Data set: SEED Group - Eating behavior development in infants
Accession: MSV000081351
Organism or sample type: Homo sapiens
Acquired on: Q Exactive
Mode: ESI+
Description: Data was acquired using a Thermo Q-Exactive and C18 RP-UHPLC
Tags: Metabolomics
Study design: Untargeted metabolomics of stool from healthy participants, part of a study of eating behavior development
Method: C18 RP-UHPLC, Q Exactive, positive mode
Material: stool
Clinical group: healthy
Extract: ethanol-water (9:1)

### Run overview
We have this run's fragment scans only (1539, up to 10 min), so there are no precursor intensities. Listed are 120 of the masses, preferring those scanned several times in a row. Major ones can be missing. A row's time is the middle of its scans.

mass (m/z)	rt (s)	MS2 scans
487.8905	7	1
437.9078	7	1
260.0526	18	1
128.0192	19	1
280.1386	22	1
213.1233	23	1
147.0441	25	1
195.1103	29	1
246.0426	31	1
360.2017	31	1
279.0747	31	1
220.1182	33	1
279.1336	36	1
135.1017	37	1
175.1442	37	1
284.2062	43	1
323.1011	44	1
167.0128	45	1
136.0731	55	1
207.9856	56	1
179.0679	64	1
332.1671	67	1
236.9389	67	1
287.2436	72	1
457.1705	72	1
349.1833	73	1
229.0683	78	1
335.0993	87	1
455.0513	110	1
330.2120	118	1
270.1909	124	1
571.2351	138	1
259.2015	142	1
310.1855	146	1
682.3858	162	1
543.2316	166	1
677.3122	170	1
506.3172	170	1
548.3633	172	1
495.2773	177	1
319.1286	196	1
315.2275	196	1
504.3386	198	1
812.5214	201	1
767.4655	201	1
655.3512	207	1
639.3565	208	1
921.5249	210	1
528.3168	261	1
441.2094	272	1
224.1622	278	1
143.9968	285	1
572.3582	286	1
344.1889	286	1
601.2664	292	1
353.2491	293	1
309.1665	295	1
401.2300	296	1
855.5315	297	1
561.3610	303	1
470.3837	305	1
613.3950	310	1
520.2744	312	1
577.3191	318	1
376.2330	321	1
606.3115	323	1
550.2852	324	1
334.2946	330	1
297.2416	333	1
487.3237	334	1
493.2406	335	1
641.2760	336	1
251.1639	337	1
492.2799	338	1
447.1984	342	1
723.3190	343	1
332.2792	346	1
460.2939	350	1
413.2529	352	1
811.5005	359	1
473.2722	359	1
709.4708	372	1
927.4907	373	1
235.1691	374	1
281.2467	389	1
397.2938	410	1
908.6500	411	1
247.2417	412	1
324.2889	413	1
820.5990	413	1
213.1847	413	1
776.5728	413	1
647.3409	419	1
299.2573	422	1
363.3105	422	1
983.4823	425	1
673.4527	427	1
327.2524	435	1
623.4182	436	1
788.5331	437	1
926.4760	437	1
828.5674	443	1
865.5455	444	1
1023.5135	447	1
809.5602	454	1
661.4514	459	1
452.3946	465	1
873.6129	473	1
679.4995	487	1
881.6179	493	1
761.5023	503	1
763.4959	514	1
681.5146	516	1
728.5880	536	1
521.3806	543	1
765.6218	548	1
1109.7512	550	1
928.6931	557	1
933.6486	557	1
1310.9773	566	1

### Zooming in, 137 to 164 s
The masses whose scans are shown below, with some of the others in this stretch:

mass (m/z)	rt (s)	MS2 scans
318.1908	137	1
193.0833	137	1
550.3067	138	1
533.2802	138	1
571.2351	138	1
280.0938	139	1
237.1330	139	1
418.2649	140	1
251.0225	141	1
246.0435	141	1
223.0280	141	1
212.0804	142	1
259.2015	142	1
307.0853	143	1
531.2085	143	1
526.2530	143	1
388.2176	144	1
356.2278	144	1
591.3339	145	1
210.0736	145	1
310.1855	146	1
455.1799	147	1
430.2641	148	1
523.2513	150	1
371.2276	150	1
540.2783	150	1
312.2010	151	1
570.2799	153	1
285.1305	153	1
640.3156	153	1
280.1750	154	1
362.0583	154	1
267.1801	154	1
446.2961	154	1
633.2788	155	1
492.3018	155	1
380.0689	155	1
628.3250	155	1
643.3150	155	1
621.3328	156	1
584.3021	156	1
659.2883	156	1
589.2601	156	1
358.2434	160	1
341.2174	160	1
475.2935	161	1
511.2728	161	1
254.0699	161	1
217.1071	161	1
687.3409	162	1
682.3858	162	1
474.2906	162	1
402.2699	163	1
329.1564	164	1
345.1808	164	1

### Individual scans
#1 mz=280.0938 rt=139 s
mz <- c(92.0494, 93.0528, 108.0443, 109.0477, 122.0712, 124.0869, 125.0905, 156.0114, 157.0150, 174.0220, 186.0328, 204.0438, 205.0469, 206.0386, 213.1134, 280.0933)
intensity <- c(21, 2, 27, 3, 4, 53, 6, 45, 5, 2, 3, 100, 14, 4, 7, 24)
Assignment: By mass alone: 124.0869 C6H10N3+, 108.0443 C6H6NO+, 92.0494 C6H6N+.

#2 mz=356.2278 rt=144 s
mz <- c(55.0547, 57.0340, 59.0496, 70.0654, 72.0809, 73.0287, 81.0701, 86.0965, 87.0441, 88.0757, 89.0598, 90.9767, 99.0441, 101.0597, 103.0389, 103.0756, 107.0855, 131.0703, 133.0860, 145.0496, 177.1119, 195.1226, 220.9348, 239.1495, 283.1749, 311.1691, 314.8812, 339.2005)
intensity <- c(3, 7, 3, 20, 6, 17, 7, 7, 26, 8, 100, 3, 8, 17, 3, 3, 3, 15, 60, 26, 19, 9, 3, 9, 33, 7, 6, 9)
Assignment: Best ion formula, uncertain: C15H34NO8+. This ion alone may not settle the call.
Peak formulas, by exact mass:
m/z 57.0340 C3H5O+
m/z 70.0654 C4H8N+
m/z 72.0809 C4H10N+
m/z 73.0287 C3H5O2+
m/z 81.0701 C6H9+
m/z 86.0965 C5H12N+
m/z 87.0441 C4H7O2+
m/z 88.0757 C4H10NO+
m/z 89.0598 C4H9O2+
m/z 99.0441 C5H7O2+
m/z 101.0597 C5H9O2+
m/z 131.0703 C6H11O3+
m/z 145.0496 C6H9O4+
m/z 177.1119 C8H17O4+ loss of C7H17NO4
m/z 195.1226 C8H19O5+ loss of C7H15NO3
m/z 239.1495 C10H23O6+ loss of C5H11NO2
m/z 283.1749 C12H27O7+ loss of C3H7NO
m/z 311.1691 C13H27O8+ loss of C2H7N
m/z 339.2005 C15H31O8+ loss of NH3

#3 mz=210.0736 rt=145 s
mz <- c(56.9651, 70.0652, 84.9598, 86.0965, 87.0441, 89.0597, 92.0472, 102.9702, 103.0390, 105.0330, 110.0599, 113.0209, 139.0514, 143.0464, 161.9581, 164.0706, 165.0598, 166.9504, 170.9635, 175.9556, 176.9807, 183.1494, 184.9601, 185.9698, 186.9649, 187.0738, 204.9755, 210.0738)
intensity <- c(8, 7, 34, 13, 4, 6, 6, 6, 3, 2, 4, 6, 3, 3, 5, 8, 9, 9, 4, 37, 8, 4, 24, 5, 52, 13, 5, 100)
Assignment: The ion is C8H13NNaO4+. This ion alone may not settle the call. Much of the strong signal is not assigned to this ion.

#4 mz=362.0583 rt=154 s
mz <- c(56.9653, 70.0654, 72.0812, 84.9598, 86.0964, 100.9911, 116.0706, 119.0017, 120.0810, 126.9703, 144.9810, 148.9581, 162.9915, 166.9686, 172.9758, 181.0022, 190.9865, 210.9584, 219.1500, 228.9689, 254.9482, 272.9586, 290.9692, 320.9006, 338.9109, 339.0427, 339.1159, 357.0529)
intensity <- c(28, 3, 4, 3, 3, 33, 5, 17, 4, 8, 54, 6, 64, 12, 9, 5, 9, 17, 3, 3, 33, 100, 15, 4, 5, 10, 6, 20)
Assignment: Reads as calcium adduct ion (CaC12H20NO7S+).

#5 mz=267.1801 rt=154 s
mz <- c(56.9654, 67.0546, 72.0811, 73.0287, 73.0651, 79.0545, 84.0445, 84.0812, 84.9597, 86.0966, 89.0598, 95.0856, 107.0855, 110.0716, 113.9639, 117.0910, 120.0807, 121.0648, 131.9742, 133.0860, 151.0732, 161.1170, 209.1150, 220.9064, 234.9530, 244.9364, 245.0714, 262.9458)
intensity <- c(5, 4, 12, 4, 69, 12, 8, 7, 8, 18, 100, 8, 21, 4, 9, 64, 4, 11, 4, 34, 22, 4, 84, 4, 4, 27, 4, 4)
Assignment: By mass alone: 117.0910 C6H13O2+, 89.0598 C4H9O2+, 86.0966 C5H12N+, 84.0812 C5H10N+, 84.0445 C4H6NO+, 73.0651 C4H9O+, 72.0811 C4H10N+. Commonly read as 89.0598 (polyethylene glycol unit), 86.0966 (leucine or isoleucine immonium), though other structures fit.

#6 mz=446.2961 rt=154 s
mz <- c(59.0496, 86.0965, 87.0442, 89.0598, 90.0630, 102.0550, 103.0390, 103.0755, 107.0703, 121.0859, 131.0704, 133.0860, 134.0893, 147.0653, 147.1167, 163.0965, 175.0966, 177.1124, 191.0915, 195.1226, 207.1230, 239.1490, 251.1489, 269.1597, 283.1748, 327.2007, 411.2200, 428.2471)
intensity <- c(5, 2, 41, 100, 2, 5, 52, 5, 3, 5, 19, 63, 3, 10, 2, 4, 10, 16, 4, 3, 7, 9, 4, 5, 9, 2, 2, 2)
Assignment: Ion C19H44NO10+, likely [M+NH4]+ of C19H40O10; structure open. Likely class: Organooxygen compounds.
Peak formulas, by exact mass:
m/z 59.0496 C3H7O+
m/z 87.0442 C4H7O2+
m/z 89.0598 C4H9O2+
m/z 103.0390 C4H7O3+
m/z 103.0755 C5H11O2+
m/z 121.0859 C5H13O3+
m/z 131.0704 C6H11O3+
m/z 147.0653 C6H11O4+
m/z 163.0965 C7H15O4+
m/z 175.0966 C8H15O4+
m/z 177.1124 C8H17O4+
m/z 191.0915 C8H15O5+
m/z 207.1230 C9H19O5+
m/z 239.1490 C10H23O6+
m/z 269.1597 C11H25O7+ loss of C8H19NO3
m/z 283.1748 C12H27O7+ loss of C7H17NO3

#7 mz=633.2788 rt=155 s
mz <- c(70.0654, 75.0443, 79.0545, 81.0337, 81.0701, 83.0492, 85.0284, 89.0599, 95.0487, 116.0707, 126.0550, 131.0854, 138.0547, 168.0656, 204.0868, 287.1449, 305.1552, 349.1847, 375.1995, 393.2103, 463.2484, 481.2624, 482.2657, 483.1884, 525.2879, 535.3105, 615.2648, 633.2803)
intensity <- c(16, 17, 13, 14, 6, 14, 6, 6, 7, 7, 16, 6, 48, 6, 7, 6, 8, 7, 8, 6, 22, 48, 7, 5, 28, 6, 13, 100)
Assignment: By mass alone: 168.0656 C8H10NO3+, 138.0547 C7H8NO2+, 131.0854 C10H11+, 126.0550 C6H8NO2+, 116.0707 C5H10NO2+, 89.0599 C4H9O2+, 85.0284 C4H5O2+, 83.0492 C5H7O+, 81.0701 C6H9+, 81.0337 C5H5O+, 79.0545 C6H7+, 75.0443 C3H7O2+, 70.0654 C4H8N+. Commonly read as 70.0654 (proline immonium), though other structures fit. Ranked ion formulas (unconfirmed): C35H41N2O9+ 0.25.

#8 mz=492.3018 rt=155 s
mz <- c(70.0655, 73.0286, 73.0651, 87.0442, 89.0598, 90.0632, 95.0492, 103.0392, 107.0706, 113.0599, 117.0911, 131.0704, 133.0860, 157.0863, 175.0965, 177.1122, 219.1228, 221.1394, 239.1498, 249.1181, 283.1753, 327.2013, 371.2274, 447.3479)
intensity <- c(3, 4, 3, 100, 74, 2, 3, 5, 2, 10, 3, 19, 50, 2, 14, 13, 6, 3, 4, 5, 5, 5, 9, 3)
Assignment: Tentatively OCCOCCOCCOCCOCCOOCCOCCOCCOCCOCCO or a related isomer (C20H42O12, [M+NH4]+). Likely class: Organooxygen compounds.
Possible structures for C20H42O12 [M+NH4]+ (probability):
OCCOCCOCCOCCOCCOOCCOCCOCCOCCOCCO: 19%
not listed: 81%
Peak formulas, by exact mass:
m/z 87.0442 C4H7O2+
m/z 89.0598 C4H9O2+
m/z 103.0392 C4H7O3+
m/z 113.0599 C6H9O2+
m/z 131.0704 C6H11O3+
m/z 175.0965 C8H15O4+
m/z 177.1122 C8H17O4+
m/z 219.1228 C10H19O5+
m/z 239.1498 C10H23O6+
m/z 283.1753 C12H27O7+
m/z 327.2013 C14H31O8+ loss of C6H15NO4
m/z 371.2274 C16H35O9+ loss of C4H11NO3

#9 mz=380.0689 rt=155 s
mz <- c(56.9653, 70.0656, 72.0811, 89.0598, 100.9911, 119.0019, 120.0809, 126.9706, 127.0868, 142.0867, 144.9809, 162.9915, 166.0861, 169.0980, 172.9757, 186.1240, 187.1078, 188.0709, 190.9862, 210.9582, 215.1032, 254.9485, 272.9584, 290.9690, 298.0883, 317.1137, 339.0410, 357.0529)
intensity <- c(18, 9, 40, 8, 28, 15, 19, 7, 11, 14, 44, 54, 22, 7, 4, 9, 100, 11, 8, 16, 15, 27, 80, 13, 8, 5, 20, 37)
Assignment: By mass alone: 142.0867 C7H12NO2+, 127.0868 C6H11N2O+, 120.0809 C8H10N+, 89.0598 C4H9O2+, 72.0811 C4H10N+, 70.0656 C4H8N+. Commonly read as 120.0809 (phenylalanine immonium), though other structures fit.

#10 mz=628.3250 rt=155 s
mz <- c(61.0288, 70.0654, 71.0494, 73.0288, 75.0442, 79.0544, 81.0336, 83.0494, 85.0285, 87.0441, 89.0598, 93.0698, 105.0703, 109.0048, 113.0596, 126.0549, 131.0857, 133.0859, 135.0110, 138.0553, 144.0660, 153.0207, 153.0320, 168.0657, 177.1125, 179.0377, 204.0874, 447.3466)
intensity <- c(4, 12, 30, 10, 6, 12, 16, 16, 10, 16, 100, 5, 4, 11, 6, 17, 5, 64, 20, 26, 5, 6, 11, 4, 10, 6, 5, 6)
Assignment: By mass alone: 138.0553 C7H8NO2+, 131.0857 C10H11+, 126.0549 C6H8NO2+, 113.0596 C6H9O2+, 93.0698 C7H9+, 89.0598 C4H9O2+, 87.0441 C4H7O2+, 85.0285 C4H5O2+, 83.0494 C5H7O+, 81.0336 C5H5O+, 79.0544 C6H7+, 75.0442 C3H7O2+, 73.0288 C3H5O2+, 71.0494 C4H7O+, 70.0654 C4H8N+. Commonly read as 89.0598 (polyethylene glycol unit), though other structures fit.

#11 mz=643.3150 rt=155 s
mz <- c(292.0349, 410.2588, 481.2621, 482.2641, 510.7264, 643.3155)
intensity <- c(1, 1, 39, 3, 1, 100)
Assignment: Best ion formula, uncertain: C26H52NaO16+. A better scan would help confirm this.
Peak formulas, by exact mass:
m/z 481.2621 C20H42NaO11+ loss of C6H10O5
m/z 643.3155 C26H52NaO16+ (precursor)

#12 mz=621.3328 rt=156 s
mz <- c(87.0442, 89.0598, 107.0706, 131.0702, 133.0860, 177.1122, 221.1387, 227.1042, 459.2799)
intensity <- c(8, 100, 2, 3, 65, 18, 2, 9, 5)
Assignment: Ion C26H53O16+, likely [M+H]+ of C26H52O16; structure open. Likely class: Organooxygen compounds.
Possible structures for C26H52O16 [M+H]+ (probability):
OCCOCCOCCOCCOCCOCCOCCOCCOCCOCCOC1OC(CO)C(O)C(O)C1O (in silico): 19%
OCCOCCOCCOCCOCCOCCOCCOCCOCCOCCOCC1OC(O)C(O)C(O)C1O: 3%
not listed: 78%
Peak formulas, by exact mass:
m/z 87.0442 C4H7O2+
m/z 89.0598 C4H9O2+
m/z 177.1122 C8H17O4+
m/z 459.2799 C20H43O11+ loss of C6H10O5

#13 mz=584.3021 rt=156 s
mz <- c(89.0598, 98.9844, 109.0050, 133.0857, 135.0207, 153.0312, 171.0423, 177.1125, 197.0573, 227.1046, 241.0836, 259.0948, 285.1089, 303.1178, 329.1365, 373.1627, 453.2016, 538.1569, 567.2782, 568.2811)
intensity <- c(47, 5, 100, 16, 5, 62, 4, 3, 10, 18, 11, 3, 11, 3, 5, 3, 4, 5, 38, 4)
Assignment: By mass alone: 89.0598 C4H9O2+. Commonly read as 89.0598 (polyethylene glycol unit), though other structures fit.

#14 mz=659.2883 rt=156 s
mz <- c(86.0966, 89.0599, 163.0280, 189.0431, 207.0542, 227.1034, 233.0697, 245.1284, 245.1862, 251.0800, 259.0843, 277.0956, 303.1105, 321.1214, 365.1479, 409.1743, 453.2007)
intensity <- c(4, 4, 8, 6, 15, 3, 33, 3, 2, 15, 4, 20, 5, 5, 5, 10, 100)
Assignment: Comes out with scan 12, and together they fit one molecule, C26H52O16, as [M+H]+ there and [M+K]+ here. So this ion is probably C26H52KO16+.

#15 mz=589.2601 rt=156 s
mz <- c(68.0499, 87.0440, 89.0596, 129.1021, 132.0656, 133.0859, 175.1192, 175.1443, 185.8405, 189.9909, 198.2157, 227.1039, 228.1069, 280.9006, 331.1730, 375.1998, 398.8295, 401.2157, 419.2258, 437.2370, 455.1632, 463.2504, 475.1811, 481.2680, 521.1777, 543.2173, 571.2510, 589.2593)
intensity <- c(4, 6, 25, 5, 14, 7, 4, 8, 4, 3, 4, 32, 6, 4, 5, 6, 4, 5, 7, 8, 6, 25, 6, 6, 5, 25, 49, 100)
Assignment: Mass differences fit H2O to 571.2510, C2H6O to 543.2173. By mass alone: 132.0656 C5H10NO3+, 129.1021 C6H13N2O+, 89.0596 C4H9O2+, 87.0440 C4H7O2+, 68.0499 C4H6N+. Commonly read as 89.0596 (polyethylene glycol unit), though other structures fit.

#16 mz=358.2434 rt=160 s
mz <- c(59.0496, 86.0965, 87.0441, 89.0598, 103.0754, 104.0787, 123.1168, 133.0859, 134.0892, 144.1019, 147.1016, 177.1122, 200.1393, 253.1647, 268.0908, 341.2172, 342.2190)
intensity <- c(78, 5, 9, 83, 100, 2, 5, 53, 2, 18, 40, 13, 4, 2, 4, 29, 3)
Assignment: Likely COCCOCCOCCOCCOCCOCCOCCO (C15H32O8, [M+NH4]+). Likely class: Organooxygen compounds.
Possible structures for C15H32O8 [M+NH4]+ (probability):
COCCOCCOCCOCCOCCOCCOCCO: 78%
not listed: 22%
Peak formulas, by exact mass:
m/z 59.0496 C3H7O+
m/z 87.0441 C4H7O2+
m/z 89.0598 C4H9O2+
m/z 103.0754 C5H11O2+ (piece *CCOCCOC)
m/z 123.1168 C9H15+
m/z 147.1016 C7H15O3+ (piece *CCOCCOCCOC)
m/z 177.1122 C8H17O4+
m/z 341.2172 C15H33O8+ loss of NH3

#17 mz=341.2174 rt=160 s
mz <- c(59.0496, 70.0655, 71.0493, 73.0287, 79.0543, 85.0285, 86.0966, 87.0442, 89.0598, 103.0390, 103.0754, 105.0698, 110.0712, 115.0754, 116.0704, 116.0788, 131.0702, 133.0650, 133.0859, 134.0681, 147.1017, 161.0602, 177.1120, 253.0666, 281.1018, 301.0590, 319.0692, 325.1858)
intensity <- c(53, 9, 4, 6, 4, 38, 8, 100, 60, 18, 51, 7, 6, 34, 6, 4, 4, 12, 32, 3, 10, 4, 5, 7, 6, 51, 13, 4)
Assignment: Comes out with scan 16, and together they fit one molecule, C15H32O8, as [M+NH4]+ there and [M+H]+ here. Tentatively COCCOCCOCCOCCOCCOCCOCCO (C15H32O8, [M+H]+). Likely class: Organooxygen compounds.
Possible structures for C15H32O8 [M+H]+ (probability):
COCCOCCOCCOCCOCCOCCOCCO: 58%
not listed: 42%
Peak formulas, by exact mass:
m/z 59.0496 C3H7O+
m/z 73.0287 C3H5O2+
m/z 85.0285 C4H5O2+
m/z 87.0442 C4H7O2+
m/z 89.0598 C4H9O2+
m/z 103.0390 C4H7O3+
m/z 103.0754 C5H11O2+
m/z 105.0698 C8H9+
m/z 115.0754 C6H11O2+
m/z 131.0702 C6H11O3+
m/z 133.0650 C9H9O+
m/z 147.1017 C7H15O3+ loss of C8H18O5
m/z 161.0602 C10H9O2+
m/z 177.1120 C8H17O4+ loss of C7H16O4

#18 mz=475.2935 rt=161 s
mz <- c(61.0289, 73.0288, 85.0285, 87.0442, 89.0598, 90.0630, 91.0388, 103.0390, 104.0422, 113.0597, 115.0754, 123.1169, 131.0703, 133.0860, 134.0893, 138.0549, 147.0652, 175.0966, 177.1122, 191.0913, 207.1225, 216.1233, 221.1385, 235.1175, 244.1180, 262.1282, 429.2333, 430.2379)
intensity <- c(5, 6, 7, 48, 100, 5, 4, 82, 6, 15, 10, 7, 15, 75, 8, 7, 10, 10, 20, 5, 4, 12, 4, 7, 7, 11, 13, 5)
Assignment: By mass alone: 147.0652 C6H11O4+, 138.0549 C7H8NO2+, 131.0703 C6H11O3+, 123.1169 C9H15+, 115.0754 C6H11O2+, 113.0597 C6H9O2+, 103.0390 C4H7O3+, 89.0598 C4H9O2+, 87.0442 C4H7O2+, 85.0285 C4H5O2+, 73.0288 C3H5O2+. Commonly read as 89.0598 (polyethylene glycol unit), though other structures fit.

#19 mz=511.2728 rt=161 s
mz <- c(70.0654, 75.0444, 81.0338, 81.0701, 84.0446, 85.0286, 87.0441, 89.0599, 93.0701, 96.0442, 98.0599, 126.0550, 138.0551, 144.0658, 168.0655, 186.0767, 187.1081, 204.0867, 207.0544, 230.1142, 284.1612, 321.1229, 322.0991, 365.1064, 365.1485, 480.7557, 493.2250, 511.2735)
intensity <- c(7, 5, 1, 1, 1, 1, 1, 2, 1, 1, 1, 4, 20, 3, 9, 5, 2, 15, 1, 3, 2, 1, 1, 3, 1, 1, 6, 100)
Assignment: By mass alone: 168.0655 C8H10NO3+, 144.0658 C6H10NO3+, 138.0551 C7H8NO2+, 126.0550 C6H8NO2+, 89.0599 C4H9O2+, 85.0286 C4H5O2+, 81.0701 C6H9+, 75.0444 C3H7O2+, 70.0654 C4H8N+. Commonly read as 70.0654 (proline immonium), though other structures fit.

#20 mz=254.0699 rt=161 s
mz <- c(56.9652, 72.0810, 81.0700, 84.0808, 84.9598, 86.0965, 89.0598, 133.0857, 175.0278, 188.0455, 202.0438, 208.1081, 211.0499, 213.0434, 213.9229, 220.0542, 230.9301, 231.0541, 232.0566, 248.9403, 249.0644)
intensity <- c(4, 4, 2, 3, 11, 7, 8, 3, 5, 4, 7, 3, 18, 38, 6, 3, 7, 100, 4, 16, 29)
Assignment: Reads as metal adduct ion.

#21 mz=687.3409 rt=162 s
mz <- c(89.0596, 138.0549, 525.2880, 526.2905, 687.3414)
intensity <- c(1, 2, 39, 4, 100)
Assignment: Ion C28H56NaO17+, likely [M+Na]+ of C28H56O17; structure open.
Possible structures for C28H56O17 [M+Na]+ (probability):
OCCOCCOCCOCCOCCOCCOCCOCCOCCOCCOCCOC1OC(CO)C(O)C(O)C1O (in silico): 18%
not listed: 82%
Peak formulas, by exact mass:
m/z 525.2880 C22H46NaO12+ loss of C6H10O5
m/z 687.3414 C28H56NaO17+ (precursor)

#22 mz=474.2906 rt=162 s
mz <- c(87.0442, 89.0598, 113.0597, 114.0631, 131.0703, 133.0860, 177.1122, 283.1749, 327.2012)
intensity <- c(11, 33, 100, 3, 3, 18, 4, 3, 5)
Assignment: Ion C20H44NO11+, likely [M+NH4]+ of C20H40O11; structure open.
Peak formulas, by exact mass:
m/z 87.0442 C4H7O2+
m/z 89.0598 C4H9O2+
m/z 113.0597 C6H9O2+
m/z 177.1122 C8H17O4+
m/z 327.2012 C14H31O8+ loss of C6H13NO3

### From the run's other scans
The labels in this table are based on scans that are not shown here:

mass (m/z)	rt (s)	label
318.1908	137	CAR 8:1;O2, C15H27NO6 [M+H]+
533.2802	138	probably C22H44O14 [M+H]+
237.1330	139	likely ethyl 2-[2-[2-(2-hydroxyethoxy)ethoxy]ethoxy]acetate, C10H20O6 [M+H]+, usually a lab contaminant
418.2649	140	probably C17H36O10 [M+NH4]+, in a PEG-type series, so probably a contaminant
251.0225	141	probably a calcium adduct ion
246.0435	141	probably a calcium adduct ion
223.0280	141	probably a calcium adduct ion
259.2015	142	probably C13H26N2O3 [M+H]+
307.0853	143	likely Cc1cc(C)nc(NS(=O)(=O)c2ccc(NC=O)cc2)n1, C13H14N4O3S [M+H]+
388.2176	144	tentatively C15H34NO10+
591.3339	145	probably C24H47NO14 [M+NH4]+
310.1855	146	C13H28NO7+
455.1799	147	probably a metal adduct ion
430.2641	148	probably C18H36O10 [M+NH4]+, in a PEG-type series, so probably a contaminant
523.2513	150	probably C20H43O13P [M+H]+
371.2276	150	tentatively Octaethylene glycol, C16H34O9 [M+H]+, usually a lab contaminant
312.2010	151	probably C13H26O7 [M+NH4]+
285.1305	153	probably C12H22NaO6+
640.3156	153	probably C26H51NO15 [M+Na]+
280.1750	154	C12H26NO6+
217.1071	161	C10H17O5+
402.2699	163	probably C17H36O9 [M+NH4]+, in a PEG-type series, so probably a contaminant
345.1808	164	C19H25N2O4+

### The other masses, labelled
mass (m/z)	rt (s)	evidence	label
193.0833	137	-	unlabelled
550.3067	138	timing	probably [M+NH4]+ of the molecule that gives 533.2802 (C22H44O14)
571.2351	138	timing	probably [M+K]+ of the molecule that gives 533.2802 (C22H44O14)
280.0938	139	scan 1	unlabelled
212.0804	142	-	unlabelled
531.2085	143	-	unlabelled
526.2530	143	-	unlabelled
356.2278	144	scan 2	tentatively C15H34NO8+
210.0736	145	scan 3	probably C8H13NNaO4+ (the spectrum may be mixed)
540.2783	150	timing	probably [M+NH4]+ of the molecule that gives 523.2513 (C20H43O13P)
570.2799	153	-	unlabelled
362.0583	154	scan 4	probably a calcium adduct ion
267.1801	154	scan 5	unlabelled
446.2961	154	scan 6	probably C19H40O10 [M+NH4]+, in a PEG-type series, so probably a contaminant
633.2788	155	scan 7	unlabelled
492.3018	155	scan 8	tentatively OCCOCCOCCOCCOCCOOCCOCCOCCOCCOCCO or an isomer, C20H42O12 [M+NH4]+, usually a lab contaminant
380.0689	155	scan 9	unlabelled
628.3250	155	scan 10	unlabelled
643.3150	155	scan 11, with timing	probably [M+Na]+ of the molecule that gives 621.3328 (C26H52O16)
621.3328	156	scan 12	probably C26H52O16 [M+H]+
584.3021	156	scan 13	unlabelled
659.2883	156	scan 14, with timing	probably [M+K]+ of the molecule that gives 621.3328 (C26H52O16)
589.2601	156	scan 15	unlabelled
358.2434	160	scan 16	likely COCCOCCOCCOCCOCCOCCOCCO, C15H32O8 [M+NH4]+, usually a lab contaminant
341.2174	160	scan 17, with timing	probably [M+H]+ of the molecule that gives 358.2434 (likely COCCOCCOCCOCCOCCOCCOCCO), usually a lab contaminant
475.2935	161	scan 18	unlabelled
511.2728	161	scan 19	unlabelled
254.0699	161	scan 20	probably a metal adduct ion
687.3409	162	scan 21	probably C28H56O17 [M+Na]+, in a PEG-type series, so probably a contaminant
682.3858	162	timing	probably [M+NH4]+ of the molecule that gives 687.3409 (C28H56O17), in a PEG-type series, so probably a contaminant
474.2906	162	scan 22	probably C20H40O11 [M+NH4]+, in a PEG-type series, so probably a contaminant
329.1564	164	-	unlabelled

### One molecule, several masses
- At 138 s, 3 masses probably come from one molecule, C22H44O14: 533.2802 [M+H]+, 550.3067 [M+NH4]+ and 571.2351 [M+K]+.
- At 150 s, 2 masses probably come from one molecule, C20H43O13P: 523.2513 [M+H]+ and 540.2783 [M+NH4]+.
- At 156 s, 3 masses probably come from one molecule, C26H52O16: 621.3328 [M+H]+, 643.3150 [M+Na]+ and 659.2883 [M+K]+.
- At 160 s, 2 masses probably come from one molecule, likely COCCOCCOCCOCCOCCOCCOCCO (C15H32O8), usually a lab contaminant: 358.2434 [M+NH4]+ and 341.2174 [M+H]+.
- At 162 s, 2 masses probably come from one molecule, C28H56O17, in a PEG-type series, so probably a contaminant: 687.3409 [M+Na]+ and 682.3858 [M+NH4]+.